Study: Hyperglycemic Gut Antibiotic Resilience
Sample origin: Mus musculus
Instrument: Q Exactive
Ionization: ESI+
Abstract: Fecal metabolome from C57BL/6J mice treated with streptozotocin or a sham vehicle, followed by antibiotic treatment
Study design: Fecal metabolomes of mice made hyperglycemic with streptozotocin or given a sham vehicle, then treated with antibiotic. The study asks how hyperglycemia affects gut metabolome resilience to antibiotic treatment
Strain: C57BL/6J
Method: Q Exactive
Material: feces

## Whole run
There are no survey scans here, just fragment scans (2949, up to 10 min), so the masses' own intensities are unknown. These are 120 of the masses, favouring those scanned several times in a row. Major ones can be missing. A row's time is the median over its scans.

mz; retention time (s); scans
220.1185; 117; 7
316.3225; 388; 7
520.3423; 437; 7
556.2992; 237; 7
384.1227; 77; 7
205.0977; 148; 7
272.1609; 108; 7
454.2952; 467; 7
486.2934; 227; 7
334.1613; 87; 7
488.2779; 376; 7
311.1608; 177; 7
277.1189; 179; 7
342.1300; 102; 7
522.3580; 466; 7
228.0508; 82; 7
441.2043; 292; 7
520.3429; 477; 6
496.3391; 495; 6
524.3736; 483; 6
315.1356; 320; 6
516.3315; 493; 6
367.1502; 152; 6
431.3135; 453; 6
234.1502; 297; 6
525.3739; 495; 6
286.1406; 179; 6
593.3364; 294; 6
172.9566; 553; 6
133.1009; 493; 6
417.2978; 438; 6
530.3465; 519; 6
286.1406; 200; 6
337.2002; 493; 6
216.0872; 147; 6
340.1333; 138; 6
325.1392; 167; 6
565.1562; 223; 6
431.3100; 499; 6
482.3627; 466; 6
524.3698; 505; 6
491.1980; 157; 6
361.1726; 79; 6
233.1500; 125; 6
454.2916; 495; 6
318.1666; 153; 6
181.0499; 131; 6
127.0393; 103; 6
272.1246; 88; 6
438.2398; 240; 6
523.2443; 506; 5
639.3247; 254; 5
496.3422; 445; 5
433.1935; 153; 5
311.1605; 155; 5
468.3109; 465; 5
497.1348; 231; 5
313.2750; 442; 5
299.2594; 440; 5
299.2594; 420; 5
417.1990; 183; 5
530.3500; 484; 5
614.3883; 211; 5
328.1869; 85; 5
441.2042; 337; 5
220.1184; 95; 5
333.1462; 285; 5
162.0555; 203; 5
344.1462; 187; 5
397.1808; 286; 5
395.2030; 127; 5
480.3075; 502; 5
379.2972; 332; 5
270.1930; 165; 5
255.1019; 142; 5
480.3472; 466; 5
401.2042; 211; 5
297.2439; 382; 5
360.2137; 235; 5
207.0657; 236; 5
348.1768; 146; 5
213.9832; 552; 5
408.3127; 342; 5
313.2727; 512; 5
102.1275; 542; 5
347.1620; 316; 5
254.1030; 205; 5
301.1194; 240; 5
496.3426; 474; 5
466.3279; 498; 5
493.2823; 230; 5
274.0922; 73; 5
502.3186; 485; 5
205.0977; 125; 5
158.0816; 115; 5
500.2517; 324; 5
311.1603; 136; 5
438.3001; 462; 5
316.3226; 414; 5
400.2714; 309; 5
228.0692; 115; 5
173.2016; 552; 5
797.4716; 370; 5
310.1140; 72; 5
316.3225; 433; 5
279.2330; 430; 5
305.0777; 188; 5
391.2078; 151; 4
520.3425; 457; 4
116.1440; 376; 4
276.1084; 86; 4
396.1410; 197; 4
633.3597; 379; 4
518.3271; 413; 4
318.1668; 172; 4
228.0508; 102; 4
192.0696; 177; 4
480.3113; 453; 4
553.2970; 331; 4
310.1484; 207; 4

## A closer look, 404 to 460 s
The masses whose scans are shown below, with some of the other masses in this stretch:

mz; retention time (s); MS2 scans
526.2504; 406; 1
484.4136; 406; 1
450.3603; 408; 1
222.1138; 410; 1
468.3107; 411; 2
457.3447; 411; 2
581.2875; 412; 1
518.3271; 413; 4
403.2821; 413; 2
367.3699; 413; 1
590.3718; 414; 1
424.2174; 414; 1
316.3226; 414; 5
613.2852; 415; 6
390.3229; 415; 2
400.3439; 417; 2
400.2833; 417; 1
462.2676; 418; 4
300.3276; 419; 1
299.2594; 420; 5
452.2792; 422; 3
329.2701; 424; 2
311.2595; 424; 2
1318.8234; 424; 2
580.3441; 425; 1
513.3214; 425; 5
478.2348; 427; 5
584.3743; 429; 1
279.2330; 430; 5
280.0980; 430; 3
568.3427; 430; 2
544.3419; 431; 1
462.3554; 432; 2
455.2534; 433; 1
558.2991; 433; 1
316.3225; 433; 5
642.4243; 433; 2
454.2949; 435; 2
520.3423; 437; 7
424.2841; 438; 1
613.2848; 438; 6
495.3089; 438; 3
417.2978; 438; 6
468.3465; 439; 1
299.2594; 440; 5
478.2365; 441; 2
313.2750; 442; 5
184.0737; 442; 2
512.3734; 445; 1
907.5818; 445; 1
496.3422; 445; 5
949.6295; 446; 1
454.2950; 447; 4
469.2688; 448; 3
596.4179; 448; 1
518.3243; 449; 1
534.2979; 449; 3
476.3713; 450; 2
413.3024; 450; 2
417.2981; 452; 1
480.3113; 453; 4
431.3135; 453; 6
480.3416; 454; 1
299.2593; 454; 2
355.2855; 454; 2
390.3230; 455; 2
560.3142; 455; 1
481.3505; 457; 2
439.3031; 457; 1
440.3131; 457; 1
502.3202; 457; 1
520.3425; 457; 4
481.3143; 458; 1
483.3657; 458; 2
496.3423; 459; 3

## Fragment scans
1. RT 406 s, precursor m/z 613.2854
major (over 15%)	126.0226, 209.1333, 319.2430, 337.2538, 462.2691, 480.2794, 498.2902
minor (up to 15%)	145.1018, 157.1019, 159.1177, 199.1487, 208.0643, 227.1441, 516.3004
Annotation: Tentatively 3-Sulfocholyltaurine, CC(CCC(=O)NCCS(=O)(=O)O)C1CCC2C3C(O)CC4CC(OS(=O)(=O)O)CCC4(C)C3CC(O)C12C or a related isomer (C26H45NO10S2, [M+NH4]+). Confidence 0.52. Class: Steroids and steroid derivatives.
Annotated peaks:
m/z 516.3004 C26H46NO7S+
m/z 498.2902 C23H48NO6S2+
m/z 227.1441 C16H19O+
m/z 208.0643 C7H14NO4S+
m/z 199.1487 C15H19+
m/z 159.1177 C12H15+
m/z 157.1019 C12H13+
m/z 145.1018 C11H13+
m/z 126.0226 C2H8NO3S+
Ranked candidates for C26H45NO10S2 [M+NH4]+:
3-Sulfocholyltaurine, CC(CCC(=O)NCCS(=O)(=O)O)C1CCC2C3C(O)CC4CC(OS(=O)(=O)O)CCC4(C)C3CC(O)C12C (26%)
CC(CCC(=O)NCCS(=O)(=O)O)C1CCC2C3C(OS(=O)(=O)O)CC4CC(O)CCC4(C)C3CC(O)C12C (16%)
something else (58%)

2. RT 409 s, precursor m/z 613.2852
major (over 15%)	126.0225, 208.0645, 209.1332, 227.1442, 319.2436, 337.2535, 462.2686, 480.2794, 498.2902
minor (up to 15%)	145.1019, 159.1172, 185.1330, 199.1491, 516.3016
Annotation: Tentatively 3-Sulfocholyltaurine, CC(CCC(=O)NCCS(=O)(=O)O)C1CCC2C3C(O)CC4CC(OS(=O)(=O)O)CCC4(C)C3CC(O)C12C or a related isomer (C26H45NO10S2, [M+NH4]+). Confidence 0.52. Class: Steroids and steroid derivatives.
Annotated peaks:
m/z 516.3016 C26H46NO7S+
m/z 498.2902 C23H48NO6S2+
m/z 480.2794 C22H42NO10+
m/z 462.2686 C22H40NO9+
m/z 227.1442 C16H19O+
m/z 208.0645 C7H14NO4S+
m/z 199.1491 C15H19+
m/z 185.1330 C14H17+
m/z 159.1172 C12H15+
m/z 145.1019 C11H13+
m/z 126.0225 C2H8NO3S+
Ranked candidates for C26H45NO10S2 [M+NH4]+:
3-Sulfocholyltaurine, CC(CCC(=O)NCCS(=O)(=O)O)C1CCC2C3C(O)CC4CC(OS(=O)(=O)O)CCC4(C)C3CC(O)C12C (26%)
CC(CCC(=O)NCCS(=O)(=O)O)C1CCC2C3C(OS(=O)(=O)O)CC4CC(O)CCC4(C)C3CC(O)C12C (16%)
something else (58%)

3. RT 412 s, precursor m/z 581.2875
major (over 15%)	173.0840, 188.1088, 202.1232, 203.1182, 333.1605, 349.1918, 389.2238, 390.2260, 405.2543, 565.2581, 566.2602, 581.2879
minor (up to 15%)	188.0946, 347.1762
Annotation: Precursor loses C6H8O6 to 405.2543.

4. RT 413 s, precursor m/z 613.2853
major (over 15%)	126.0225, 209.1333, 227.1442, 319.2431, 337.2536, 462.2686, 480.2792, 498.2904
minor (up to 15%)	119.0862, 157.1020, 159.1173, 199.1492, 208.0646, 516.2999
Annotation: Tentatively 3-Sulfocholyltaurine, CC(CCC(=O)NCCS(=O)(=O)O)C1CCC2C3C(O)CC4CC(OS(=O)(=O)O)CCC4(C)C3CC(O)C12C or a related isomer (C26H45NO10S2, [M+NH4]+). Confidence 0.52.
Annotated peaks:
m/z 516.2999 C26H46NO7S+
m/z 498.2904 C23H48NO6S2+
m/z 480.2792 C22H42NO10+
m/z 462.2686 C22H40NO9+
m/z 227.1442 C16H19O+
m/z 208.0646 C7H14NO4S+
m/z 199.1492 C15H19+
m/z 159.1173 C12H15+
m/z 157.1020 C12H13+
m/z 126.0225 C2H8NO3S+
m/z 119.0862 C9H11+
Ranked candidates for C26H45NO10S2 [M+NH4]+:
3-Sulfocholyltaurine, CC(CCC(=O)NCCS(=O)(=O)O)C1CCC2C3C(O)CC4CC(OS(=O)(=O)O)CCC4(C)C3CC(O)C12C (26%)
CC(CCC(=O)NCCS(=O)(=O)O)C1CCC2C3C(OS(=O)(=O)O)CC4CC(O)CCC4(C)C3CC(O)C12C (16%)
something else (58%)

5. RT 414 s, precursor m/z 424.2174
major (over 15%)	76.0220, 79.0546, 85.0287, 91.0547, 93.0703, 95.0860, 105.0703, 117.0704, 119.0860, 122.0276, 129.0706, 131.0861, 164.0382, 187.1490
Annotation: Likely formula C22H33NO5S ([M+H]+, ion C22H34NO5S+). Confidence 0.74.
Annotated peaks:
m/z 187.1490 C14H19+
m/z 164.0382 C5H10NO3S+
m/z 131.0861 C10H11+
m/z 129.0706 C10H9+
m/z 122.0276 C3H8NO2S+
m/z 119.0860 C9H11+
m/z 117.0704 C9H9+
m/z 105.0703 C8H9+
m/z 95.0860 C7H11+
m/z 93.0703 C7H9+
m/z 91.0547 C7H7+
m/z 85.0287 C4H5O2+
m/z 79.0546 C6H7+
m/z 76.0220 C2H6NS+

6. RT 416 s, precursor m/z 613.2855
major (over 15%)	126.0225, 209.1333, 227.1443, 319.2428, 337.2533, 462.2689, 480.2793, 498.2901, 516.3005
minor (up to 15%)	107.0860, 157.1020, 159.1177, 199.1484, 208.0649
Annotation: Tentatively 3-Sulfocholyltaurine, CC(CCC(=O)NCCS(=O)(=O)O)C1CCC2C3C(O)CC4CC(OS(=O)(=O)O)CCC4(C)C3CC(O)C12C or a related isomer (C26H45NO10S2, [M+NH4]+). Confidence 0.52.
Annotated peaks:
m/z 516.3005 C26H46NO7S+
m/z 498.2901 C23H48NO6S2+
m/z 480.2793 C22H42NO10+
m/z 462.2689 C22H40NO9+
m/z 227.1443 C16H19O+
m/z 208.0649 C7H14NO4S+
m/z 199.1484 C15H19+
m/z 159.1177 C12H15+
m/z 157.1020 C12H13+
m/z 126.0225 C2H8NO3S+
m/z 107.0860 C8H11+
Ranked candidates for C26H45NO10S2 [M+NH4]+:
3-Sulfocholyltaurine, CC(CCC(=O)NCCS(=O)(=O)O)C1CCC2C3C(O)CC4CC(OS(=O)(=O)O)CCC4(C)C3CC(O)C12C (26%)
CC(CCC(=O)NCCS(=O)(=O)O)C1CCC2C3C(OS(=O)(=O)O)CC4CC(O)CCC4(C)C3CC(O)C12C (16%)
something else (58%)

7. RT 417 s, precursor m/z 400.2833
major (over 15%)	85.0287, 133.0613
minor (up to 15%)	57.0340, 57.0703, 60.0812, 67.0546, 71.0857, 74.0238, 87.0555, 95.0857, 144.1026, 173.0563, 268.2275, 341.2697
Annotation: Candidate ion formulas, none certain: C20H38N3O5+, score 0.10. Small ions: 87.0555 C3H7N2O+, 85.0287 C4H5O2+, 60.0812 C3H10N+. Possible markers: 85.0287 (the acylcarnitine marker).

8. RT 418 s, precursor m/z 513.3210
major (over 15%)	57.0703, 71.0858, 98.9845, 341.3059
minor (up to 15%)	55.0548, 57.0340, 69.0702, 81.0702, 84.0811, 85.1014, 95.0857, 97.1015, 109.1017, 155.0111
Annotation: Tentatively the lipid LPG 18:0 (C24H49O9P, [M+H]+). Confidence 0.70.
Annotated peaks:
m/z 341.3059 C21H41O3+
m/z 155.0111 C3H8O5P+
m/z 109.1017 C8H13+
m/z 98.9845 H4O4P+
m/z 97.1015 C7H13+
m/z 95.0857 C7H11+
m/z 85.1014 C6H13+
m/z 81.0702 C6H9+
m/z 71.0858 C5H11+
m/z 69.0702 C5H9+
m/z 57.0703 C4H9+
m/z 57.0340 C3H5O+
m/z 55.0548 C4H7+

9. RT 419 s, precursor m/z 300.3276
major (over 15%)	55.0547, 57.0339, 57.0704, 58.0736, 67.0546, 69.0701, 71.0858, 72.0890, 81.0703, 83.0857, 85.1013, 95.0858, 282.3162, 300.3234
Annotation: Tentatively the lipid SPB 19:0;O (C19H41NO, [M+H]+). Confidence 0.61.
Annotated peaks:
m/z 282.3162 C19H40N+
m/z 95.0858 C7H11+
m/z 85.1013 C6H13+
m/z 83.0857 C6H11+
m/z 81.0703 C6H9+
m/z 71.0858 C5H11+
m/z 69.0701 C5H9+
m/z 67.0546 C5H7+
m/z 57.0704 C4H9+
m/z 57.0339 C3H5O+
m/z 55.0547 C4H7+

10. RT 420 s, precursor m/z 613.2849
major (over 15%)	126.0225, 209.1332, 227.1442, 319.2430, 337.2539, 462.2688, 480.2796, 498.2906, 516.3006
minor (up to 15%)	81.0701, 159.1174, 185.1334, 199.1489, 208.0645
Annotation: Tentatively 3-Sulfocholyltaurine, CC(CCC(=O)NCCS(=O)(=O)O)C1CCC2C3C(O)CC4CC(OS(=O)(=O)O)CCC4(C)C3CC(O)C12C or a related isomer (C26H45NO10S2, [M+NH4]+). Confidence 0.52.
Annotated peaks:
m/z 516.3006 C26H46NO7S+
m/z 498.2906 C23H48NO6S2+
m/z 462.2688 C22H40NO9+
m/z 227.1442 C16H19O+
m/z 208.0645 C7H14NO4S+
m/z 199.1489 C15H19+
m/z 185.1334 C14H17+
m/z 159.1174 C12H15+
m/z 126.0225 C2H8NO3S+
m/z 81.0701 C6H9+
Ranked candidates for C26H45NO10S2 [M+NH4]+:
3-Sulfocholyltaurine, CC(CCC(=O)NCCS(=O)(=O)O)C1CCC2C3C(O)CC4CC(OS(=O)(=O)O)CCC4(C)C3CC(O)C12C (26%)
CC(CCC(=O)NCCS(=O)(=O)O)C1CCC2C3C(OS(=O)(=O)O)CC4CC(O)CCC4(C)C3CC(O)C12C (16%)
something else (58%)

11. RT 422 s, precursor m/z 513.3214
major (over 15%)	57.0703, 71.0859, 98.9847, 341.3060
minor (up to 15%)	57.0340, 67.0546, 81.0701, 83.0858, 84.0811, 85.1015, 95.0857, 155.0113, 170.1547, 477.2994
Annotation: Tentatively the lipid LPG 18:0 (C24H49O9P, [M+H]+). Confidence 0.70.
Annotated peaks:
m/z 477.2994 C24H46O7P+
m/z 341.3060 C21H41O3+
m/z 155.0113 C3H8O5P+
m/z 98.9847 H4O4P+
m/z 95.0857 C7H11+
m/z 85.1015 C6H13+
m/z 83.0858 C6H11+
m/z 81.0701 C6H9+
m/z 71.0859 C5H11+
m/z 67.0546 C5H7+
m/z 57.0703 C4H9+
m/z 57.0340 C3H5O+

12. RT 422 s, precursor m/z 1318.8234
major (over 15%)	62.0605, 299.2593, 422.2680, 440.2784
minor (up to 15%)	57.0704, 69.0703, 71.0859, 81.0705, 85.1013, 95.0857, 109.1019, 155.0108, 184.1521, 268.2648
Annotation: Small ions: 109.1019 C8H13+, 85.1013 C6H13+, 81.0705 C6H9+, 71.0859 C5H11+, 69.0703 C5H9+, 62.0605 C2H8NO+, 57.0704 C4H9+.

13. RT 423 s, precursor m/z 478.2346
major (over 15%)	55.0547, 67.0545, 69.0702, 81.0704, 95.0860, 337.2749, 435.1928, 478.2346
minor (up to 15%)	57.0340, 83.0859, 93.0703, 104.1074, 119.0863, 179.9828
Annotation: Small ions: 119.0863 C9H11+, 104.1074 C5H14NO+, 95.0860 C7H11+, 93.0703 C7H9+, 83.0859 C6H11+, 81.0704 C6H9+, 69.0702 C5H9+, 67.0545 C5H7+, 57.0340 C3H5O+, 55.0547 C4H7+.

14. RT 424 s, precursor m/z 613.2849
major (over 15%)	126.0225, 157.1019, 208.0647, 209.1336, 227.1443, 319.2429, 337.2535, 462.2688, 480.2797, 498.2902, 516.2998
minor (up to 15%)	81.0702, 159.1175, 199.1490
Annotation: Tentatively 3-Sulfocholyltaurine, CC(CCC(=O)NCCS(=O)(=O)O)C1CCC2C3C(O)CC4CC(OS(=O)(=O)O)CCC4(C)C3CC(O)C12C or a related isomer (C26H45NO10S2, [M+NH4]+). Confidence 0.52.
Annotated peaks:
m/z 516.2998 C26H46NO7S+
m/z 498.2902 C23H48NO6S2+
m/z 462.2688 C22H40NO9+
m/z 227.1443 C16H19O+
m/z 208.0647 C7H14NO4S+
m/z 199.1490 C15H19+
m/z 159.1175 C12H15+
m/z 157.1019 C12H13+
m/z 126.0225 C2H8NO3S+
m/z 81.0702 C6H9+
Ranked candidates for C26H45NO10S2 [M+NH4]+:
3-Sulfocholyltaurine, CC(CCC(=O)NCCS(=O)(=O)O)C1CCC2C3C(O)CC4CC(OS(=O)(=O)O)CCC4(C)C3CC(O)C12C (26%)
CC(CCC(=O)NCCS(=O)(=O)O)C1CCC2C3C(OS(=O)(=O)O)CC4CC(O)CCC4(C)C3CC(O)C12C (16%)
something else (58%)

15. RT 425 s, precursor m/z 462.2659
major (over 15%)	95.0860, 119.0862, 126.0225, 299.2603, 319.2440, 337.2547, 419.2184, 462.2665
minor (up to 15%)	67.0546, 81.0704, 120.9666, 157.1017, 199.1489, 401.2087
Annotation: Small ions: 157.1017 C12H13+, 119.0862 C9H11+, 95.0860 C7H11+, 81.0704 C6H9+, 67.0546 C5H7+.

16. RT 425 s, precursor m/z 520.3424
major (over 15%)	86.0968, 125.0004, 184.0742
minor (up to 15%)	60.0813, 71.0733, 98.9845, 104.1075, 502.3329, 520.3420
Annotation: Lipid: LPC 18:2 (C26H50NO7P, [M+H]+).
Annotated peaks:
m/z 520.3420 precursor
m/z 184.0742 C5H15NO4P+
m/z 125.0004 C2H6O4P+
m/z 86.0968 C5H12N+
m/z 60.0813 C3H10N+

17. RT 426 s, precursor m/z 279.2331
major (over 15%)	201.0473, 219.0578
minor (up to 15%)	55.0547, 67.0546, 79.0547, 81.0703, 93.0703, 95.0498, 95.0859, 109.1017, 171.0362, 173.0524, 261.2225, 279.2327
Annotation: Ion formula C18H31O2+; adduct and structure open.

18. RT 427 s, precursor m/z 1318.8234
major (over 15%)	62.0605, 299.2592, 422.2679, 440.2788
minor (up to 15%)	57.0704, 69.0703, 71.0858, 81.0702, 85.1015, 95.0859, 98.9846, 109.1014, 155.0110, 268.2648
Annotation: Small ions: 95.0859 C7H11+, 85.1015 C6H13+, 71.0858 C5H11+, 62.0605 C2H8NO+, 57.0704 C4H9+.

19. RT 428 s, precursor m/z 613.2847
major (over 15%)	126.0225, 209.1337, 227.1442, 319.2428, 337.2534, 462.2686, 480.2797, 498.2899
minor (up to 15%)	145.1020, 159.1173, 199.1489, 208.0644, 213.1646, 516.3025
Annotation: Tentatively 3-Sulfocholyltaurine, CC(CCC(=O)NCCS(=O)(=O)O)C1CCC2C3C(O)CC4CC(OS(=O)(=O)O)CCC4(C)C3CC(O)C12C or a related isomer (C26H45NO10S2, [M+NH4]+). Confidence 0.52. Class: Steroids and steroid derivatives.
Annotated peaks:
m/z 516.3025 C26H46NO7S+
m/z 498.2899 C23H48NO6S2+
m/z 462.2686 C22H40NO9+
m/z 227.1442 C16H19O+
m/z 213.1646 C16H21+
m/z 208.0644 C7H14NO4S+
m/z 199.1489 C15H19+
m/z 159.1173 C12H15+
m/z 145.1020 C11H13+
m/z 126.0225 C2H8NO3S+
Ranked candidates for C26H45NO10S2 [M+NH4]+:
3-Sulfocholyltaurine, CC(CCC(=O)NCCS(=O)(=O)O)C1CCC2C3C(O)CC4CC(OS(=O)(=O)O)CCC4(C)C3CC(O)C12C (26%)
CC(CCC(=O)NCCS(=O)(=O)O)C1CCC2C3C(OS(=O)(=O)O)CC4CC(O)CCC4(C)C3CC(O)C12C (16%)
something else (58%)

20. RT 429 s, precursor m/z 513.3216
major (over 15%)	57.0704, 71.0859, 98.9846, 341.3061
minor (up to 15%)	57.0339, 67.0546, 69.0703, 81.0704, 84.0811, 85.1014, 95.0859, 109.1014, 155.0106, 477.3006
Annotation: Small ions: 95.0859 C7H11+, 85.1014 C6H13+, 84.0811 C5H10N+, 81.0704 C6H9+, 71.0859 C5H11+, 69.0703 C5H9+, 67.0546 C5H7+, 57.0704 C4H9+.

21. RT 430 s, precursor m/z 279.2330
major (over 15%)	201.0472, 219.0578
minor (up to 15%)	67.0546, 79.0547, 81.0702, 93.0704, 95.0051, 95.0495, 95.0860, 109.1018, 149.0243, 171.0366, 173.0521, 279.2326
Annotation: Ion formula C18H31O2+; adduct and structure open. This scan alone may not settle the call.

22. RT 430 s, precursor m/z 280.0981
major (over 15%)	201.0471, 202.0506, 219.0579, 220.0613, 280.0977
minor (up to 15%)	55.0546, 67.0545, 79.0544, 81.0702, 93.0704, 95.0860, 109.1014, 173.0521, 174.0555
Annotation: Precursor loses C6H6 to 202.0506. Small ions: 95.0860 C7H11+, 93.0704 C7H9+, 81.0702 C6H9+, 79.0544 C6H7+, 67.0545 C5H7+, 55.0546 C4H7+.

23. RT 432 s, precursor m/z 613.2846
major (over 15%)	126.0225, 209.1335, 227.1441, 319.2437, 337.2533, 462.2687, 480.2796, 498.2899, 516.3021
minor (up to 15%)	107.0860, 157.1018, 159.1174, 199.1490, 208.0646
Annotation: Tentatively 3-Sulfocholyltaurine, CC(CCC(=O)NCCS(=O)(=O)O)C1CCC2C3C(O)CC4CC(OS(=O)(=O)O)CCC4(C)C3CC(O)C12C or a related isomer (C26H45NO10S2, [M+NH4]+). Confidence 0.52. Class: Steroids and steroid derivatives.
Annotated peaks:
m/z 516.3021 C26H46NO7S+
m/z 462.2687 C22H40NO9+
m/z 227.1441 C16H19O+
m/z 208.0646 C7H14NO4S+
m/z 199.1490 C15H19+
m/z 159.1174 C12H15+
m/z 157.1018 C12H13+
m/z 126.0225 C2H8NO3S+
m/z 107.0860 C8H11+
Ranked candidates for C26H45NO10S2 [M+NH4]+:
3-Sulfocholyltaurine, CC(CCC(=O)NCCS(=O)(=O)O)C1CCC2C3C(O)CC4CC(OS(=O)(=O)O)CCC4(C)C3CC(O)C12C (26%)
CC(CCC(=O)NCCS(=O)(=O)O)C1CCC2C3C(OS(=O)(=O)O)CC4CC(O)CCC4(C)C3CC(O)C12C (16%)
something else (58%)

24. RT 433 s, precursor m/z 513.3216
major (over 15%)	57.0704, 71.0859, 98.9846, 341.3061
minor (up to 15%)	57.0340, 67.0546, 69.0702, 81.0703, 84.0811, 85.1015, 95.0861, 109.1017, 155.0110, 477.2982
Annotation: Tentatively the lipid LPG 18:0 (C24H49O9P, [M+H]+). This scan alone may not settle the call. Confidence 0.66.
Annotated peaks:
m/z 477.2982 C24H46O7P+
m/z 341.3061 C21H41O3+
m/z 155.0110 C3H8O5P+
m/z 109.1017 C8H13+
m/z 98.9846 H4O4P+
m/z 95.0861 C7H11+
m/z 85.1015 C6H13+
m/z 81.0703 C6H9+
m/z 71.0859 C5H11+
m/z 69.0702 C5H9+
m/z 67.0546 C5H7+
m/z 57.0704 C4H9+
m/z 57.0340 C3H5O+

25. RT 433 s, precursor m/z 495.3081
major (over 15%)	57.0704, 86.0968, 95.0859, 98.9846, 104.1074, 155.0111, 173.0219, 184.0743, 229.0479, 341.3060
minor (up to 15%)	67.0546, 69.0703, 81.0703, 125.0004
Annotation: Small ions: 104.1074 C5H14NO+, 95.0859 C7H11+, 86.0968 C5H12N+, 81.0703 C6H9+, 69.0703 C5H9+, 67.0546 C5H7+, 57.0704 C4H9+. Possible markers: 104.1074 (choline).

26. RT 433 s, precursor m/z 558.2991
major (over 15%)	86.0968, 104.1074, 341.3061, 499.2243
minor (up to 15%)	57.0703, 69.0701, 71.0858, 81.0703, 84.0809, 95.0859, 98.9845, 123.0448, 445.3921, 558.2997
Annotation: Comes out with scan 16, and the two masses fit one molecule, C26H50NO7P, as [M+H]+ there and [M+K]+ here. Tentatively the lipid LPC 18:2 (C26H50NO7P, [M+K]+). Confidence 0.55.
Annotated peaks:
m/z 558.2997 precursor
m/z 499.2243 C23H41KO7P+
m/z 341.3061 C21H41O3+
m/z 104.1074 C5H14NO+
m/z 86.0968 C5H12N+
m/z 71.0858 C5H11+
m/z 57.0703 C4H9+

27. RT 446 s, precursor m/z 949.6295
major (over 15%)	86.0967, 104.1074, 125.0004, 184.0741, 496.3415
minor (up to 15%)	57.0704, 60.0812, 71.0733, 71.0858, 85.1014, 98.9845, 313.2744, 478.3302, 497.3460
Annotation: Small ions: 104.1074 C5H14NO+, 86.0967 C5H12N+, 60.0812 C3H10N+. Possible markers: 104.1074 (choline).

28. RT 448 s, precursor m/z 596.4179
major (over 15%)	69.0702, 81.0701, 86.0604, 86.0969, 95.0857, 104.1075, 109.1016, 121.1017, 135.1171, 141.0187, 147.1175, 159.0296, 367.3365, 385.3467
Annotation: Tentative composition C33H58NO8+. Confidence 0.72.
Annotated peaks:
m/z 385.3467 C27H45O+
m/z 367.3365 C27H43+
m/z 159.0296 C6H7O5+
m/z 147.1175 C11H15+
m/z 141.0187 C6H5O4+
m/z 135.1171 C10H15+
m/z 121.1017 C9H13+
m/z 109.1016 C8H13+
m/z 95.0857 C7H11+
m/z 81.0701 C6H9+
m/z 69.0702 C5H9+

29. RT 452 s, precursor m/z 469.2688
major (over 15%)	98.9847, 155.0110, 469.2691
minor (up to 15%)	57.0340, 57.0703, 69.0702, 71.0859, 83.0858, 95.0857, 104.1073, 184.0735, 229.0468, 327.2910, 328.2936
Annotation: Small ions: 104.1073 C5H14NO+, 95.0857 C7H11+, 83.0858 C6H11+, 71.0859 C5H11+, 69.0702 C5H9+, 57.0703 C4H9+, 57.0340 C3H5O+. Possible markers: 104.1073 (choline).

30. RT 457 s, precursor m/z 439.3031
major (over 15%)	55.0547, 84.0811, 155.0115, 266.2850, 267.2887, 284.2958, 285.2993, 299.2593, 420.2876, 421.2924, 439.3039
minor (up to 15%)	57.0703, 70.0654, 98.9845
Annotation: Ion formula C21H45NO6P+; adduct and structure open. Confidence 0.98. Class: Glycerophospholipids. What was isolated is the M+1 isotope of that ion.

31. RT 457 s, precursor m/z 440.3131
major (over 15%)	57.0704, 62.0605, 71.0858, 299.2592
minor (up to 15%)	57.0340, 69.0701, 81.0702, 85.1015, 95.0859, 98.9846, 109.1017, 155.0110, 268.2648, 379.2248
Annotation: Candidate ion formulas, none certain: C23H42N3O5+, score 0.20. Small ions: 95.0859 C7H11+, 85.1015 C6H13+, 81.0702 C6H9+, 71.0858 C5H11+, 69.0701 C5H9+, 62.0605 C2H8NO+, 57.0704 C4H9+, 57.0340 C3H5O+.

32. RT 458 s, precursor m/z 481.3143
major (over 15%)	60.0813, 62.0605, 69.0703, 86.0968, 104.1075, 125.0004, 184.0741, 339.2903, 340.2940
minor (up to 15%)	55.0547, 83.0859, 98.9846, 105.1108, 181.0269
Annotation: Ion formula C23H47NO7P+; adduct and structure open. What was isolated is the M+1 isotope of that ion. Confidence 0.98.

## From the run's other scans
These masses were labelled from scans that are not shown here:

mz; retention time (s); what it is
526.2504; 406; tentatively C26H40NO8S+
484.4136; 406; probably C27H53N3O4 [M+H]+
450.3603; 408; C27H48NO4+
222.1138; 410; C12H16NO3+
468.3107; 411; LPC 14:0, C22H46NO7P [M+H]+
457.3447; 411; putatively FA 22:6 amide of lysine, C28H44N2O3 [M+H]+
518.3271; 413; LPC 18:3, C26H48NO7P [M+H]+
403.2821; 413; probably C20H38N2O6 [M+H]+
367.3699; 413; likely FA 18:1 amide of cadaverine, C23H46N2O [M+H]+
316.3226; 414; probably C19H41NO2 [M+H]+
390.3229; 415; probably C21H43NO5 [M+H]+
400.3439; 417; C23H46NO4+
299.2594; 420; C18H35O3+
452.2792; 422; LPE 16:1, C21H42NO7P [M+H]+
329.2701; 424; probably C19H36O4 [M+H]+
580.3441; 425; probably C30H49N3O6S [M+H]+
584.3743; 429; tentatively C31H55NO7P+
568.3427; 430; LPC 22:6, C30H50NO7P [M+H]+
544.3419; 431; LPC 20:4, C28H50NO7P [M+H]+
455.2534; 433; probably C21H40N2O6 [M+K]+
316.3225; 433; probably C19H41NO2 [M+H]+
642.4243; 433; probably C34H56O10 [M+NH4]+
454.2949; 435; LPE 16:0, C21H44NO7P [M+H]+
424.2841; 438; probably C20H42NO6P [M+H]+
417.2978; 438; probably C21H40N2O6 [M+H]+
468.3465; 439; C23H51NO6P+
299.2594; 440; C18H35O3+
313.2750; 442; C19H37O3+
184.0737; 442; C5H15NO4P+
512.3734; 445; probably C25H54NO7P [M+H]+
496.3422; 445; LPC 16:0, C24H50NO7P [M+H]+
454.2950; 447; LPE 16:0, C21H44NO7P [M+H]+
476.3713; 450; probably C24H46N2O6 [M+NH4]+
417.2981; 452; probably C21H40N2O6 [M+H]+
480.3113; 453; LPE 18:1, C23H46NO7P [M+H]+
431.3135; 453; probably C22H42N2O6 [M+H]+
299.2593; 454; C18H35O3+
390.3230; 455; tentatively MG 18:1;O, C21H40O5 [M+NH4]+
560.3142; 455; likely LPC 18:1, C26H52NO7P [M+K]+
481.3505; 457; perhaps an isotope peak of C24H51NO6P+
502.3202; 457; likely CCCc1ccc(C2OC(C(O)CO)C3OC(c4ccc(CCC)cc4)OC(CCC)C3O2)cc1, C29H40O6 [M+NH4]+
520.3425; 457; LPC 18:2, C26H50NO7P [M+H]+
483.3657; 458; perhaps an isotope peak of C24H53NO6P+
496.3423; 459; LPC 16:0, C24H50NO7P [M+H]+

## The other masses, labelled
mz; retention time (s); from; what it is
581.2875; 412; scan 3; unassigned
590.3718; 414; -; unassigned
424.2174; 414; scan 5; probably C22H33NO5S [M+H]+
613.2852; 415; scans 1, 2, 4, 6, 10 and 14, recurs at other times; tentatively 3-Sulfocholyltaurine or an isomer, C26H45NO10S2 [M+NH4]+ (perhaps background, or a peak's tail)
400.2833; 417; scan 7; unassigned
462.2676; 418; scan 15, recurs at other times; unassigned (perhaps background, or a peak's tail)
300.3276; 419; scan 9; tentatively SPB 19:0;O, C19H41NO [M+H]+
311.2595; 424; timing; probably [M+H-H2O]+ of the molecule that gives 329.2701 (C19H36O4)
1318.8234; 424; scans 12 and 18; unassigned
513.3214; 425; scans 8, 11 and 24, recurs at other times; tentatively LPG 18:0, C24H49O9P [M+H]+ (perhaps background, or a peak's tail)
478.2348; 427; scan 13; unassigned
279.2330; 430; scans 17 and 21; probably C18H31O2+
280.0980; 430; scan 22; unassigned
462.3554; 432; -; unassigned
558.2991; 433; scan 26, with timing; probably [M+K]+ of the molecule that gives 520.3423 (LPC 18:2)
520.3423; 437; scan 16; LPC 18:2, C26H50NO7P [M+H]+
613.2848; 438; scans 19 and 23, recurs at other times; tentatively 3-Sulfocholyltaurine or an isomer, C26H45NO10S2 [M+NH4]+ (perhaps background, or a peak's tail)
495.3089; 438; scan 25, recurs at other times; unassigned (perhaps background, or a peak's tail)
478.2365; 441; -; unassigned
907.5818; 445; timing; probably [2M+H]+ of the molecule that gives 454.2950 (LPE 16:0)
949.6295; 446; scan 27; unassigned
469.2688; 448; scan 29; unassigned
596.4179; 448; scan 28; tentatively C33H58NO8+
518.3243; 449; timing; probably [M+Na]+ of the molecule that gives 496.3422 (LPC 16:0)
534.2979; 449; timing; probably [M+K]+ of the molecule that gives 496.3422 (LPC 16:0)
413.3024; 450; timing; probably [M+H-H2O]+ of the molecule that gives 431.3135 (C22H42N2O6)
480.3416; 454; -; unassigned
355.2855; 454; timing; probably [M+H-H2O]+ of the molecule that gives 390.3230 (tentatively MG 18:1;O)
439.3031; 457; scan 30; perhaps an isotope peak of C21H45NO6P+
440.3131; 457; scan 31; unassigned
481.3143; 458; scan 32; perhaps an isotope peak of C23H47NO7P+

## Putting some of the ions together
- At 424 s, 2 masses probably come from one molecule, C19H36O4: 329.2701 [M+H]+ and 311.2595 [M+H-H2O]+.
- At 437 s, 2 masses probably come from one molecule, LPC 18:2 (C26H50NO7P): 520.3423 [M+H]+ and 558.2991 [M+K]+.
- At 445 s, 3 masses probably come from one molecule, LPC 16:0 (C24H50NO7P): 496.3422 [M+H]+, 518.3243 [M+Na]+ and 534.2979 [M+K]+.
- At 447 s, 2 masses probably come from one molecule, LPE 16:0 (C21H44NO7P): 454.2950 [M+H]+ and 907.5818 [2M+H]+.
- At 453 s, 2 masses probably come from one molecule, C22H42N2O6: 431.3135 [M+H]+ and 413.3024 [M+H-H2O]+.
- At 455 s, 2 masses probably come from one molecule, tentatively MG 18:1;O (C21H40O5): 390.3230 [M+NH4]+ and 355.2855 [M+H-H2O]+.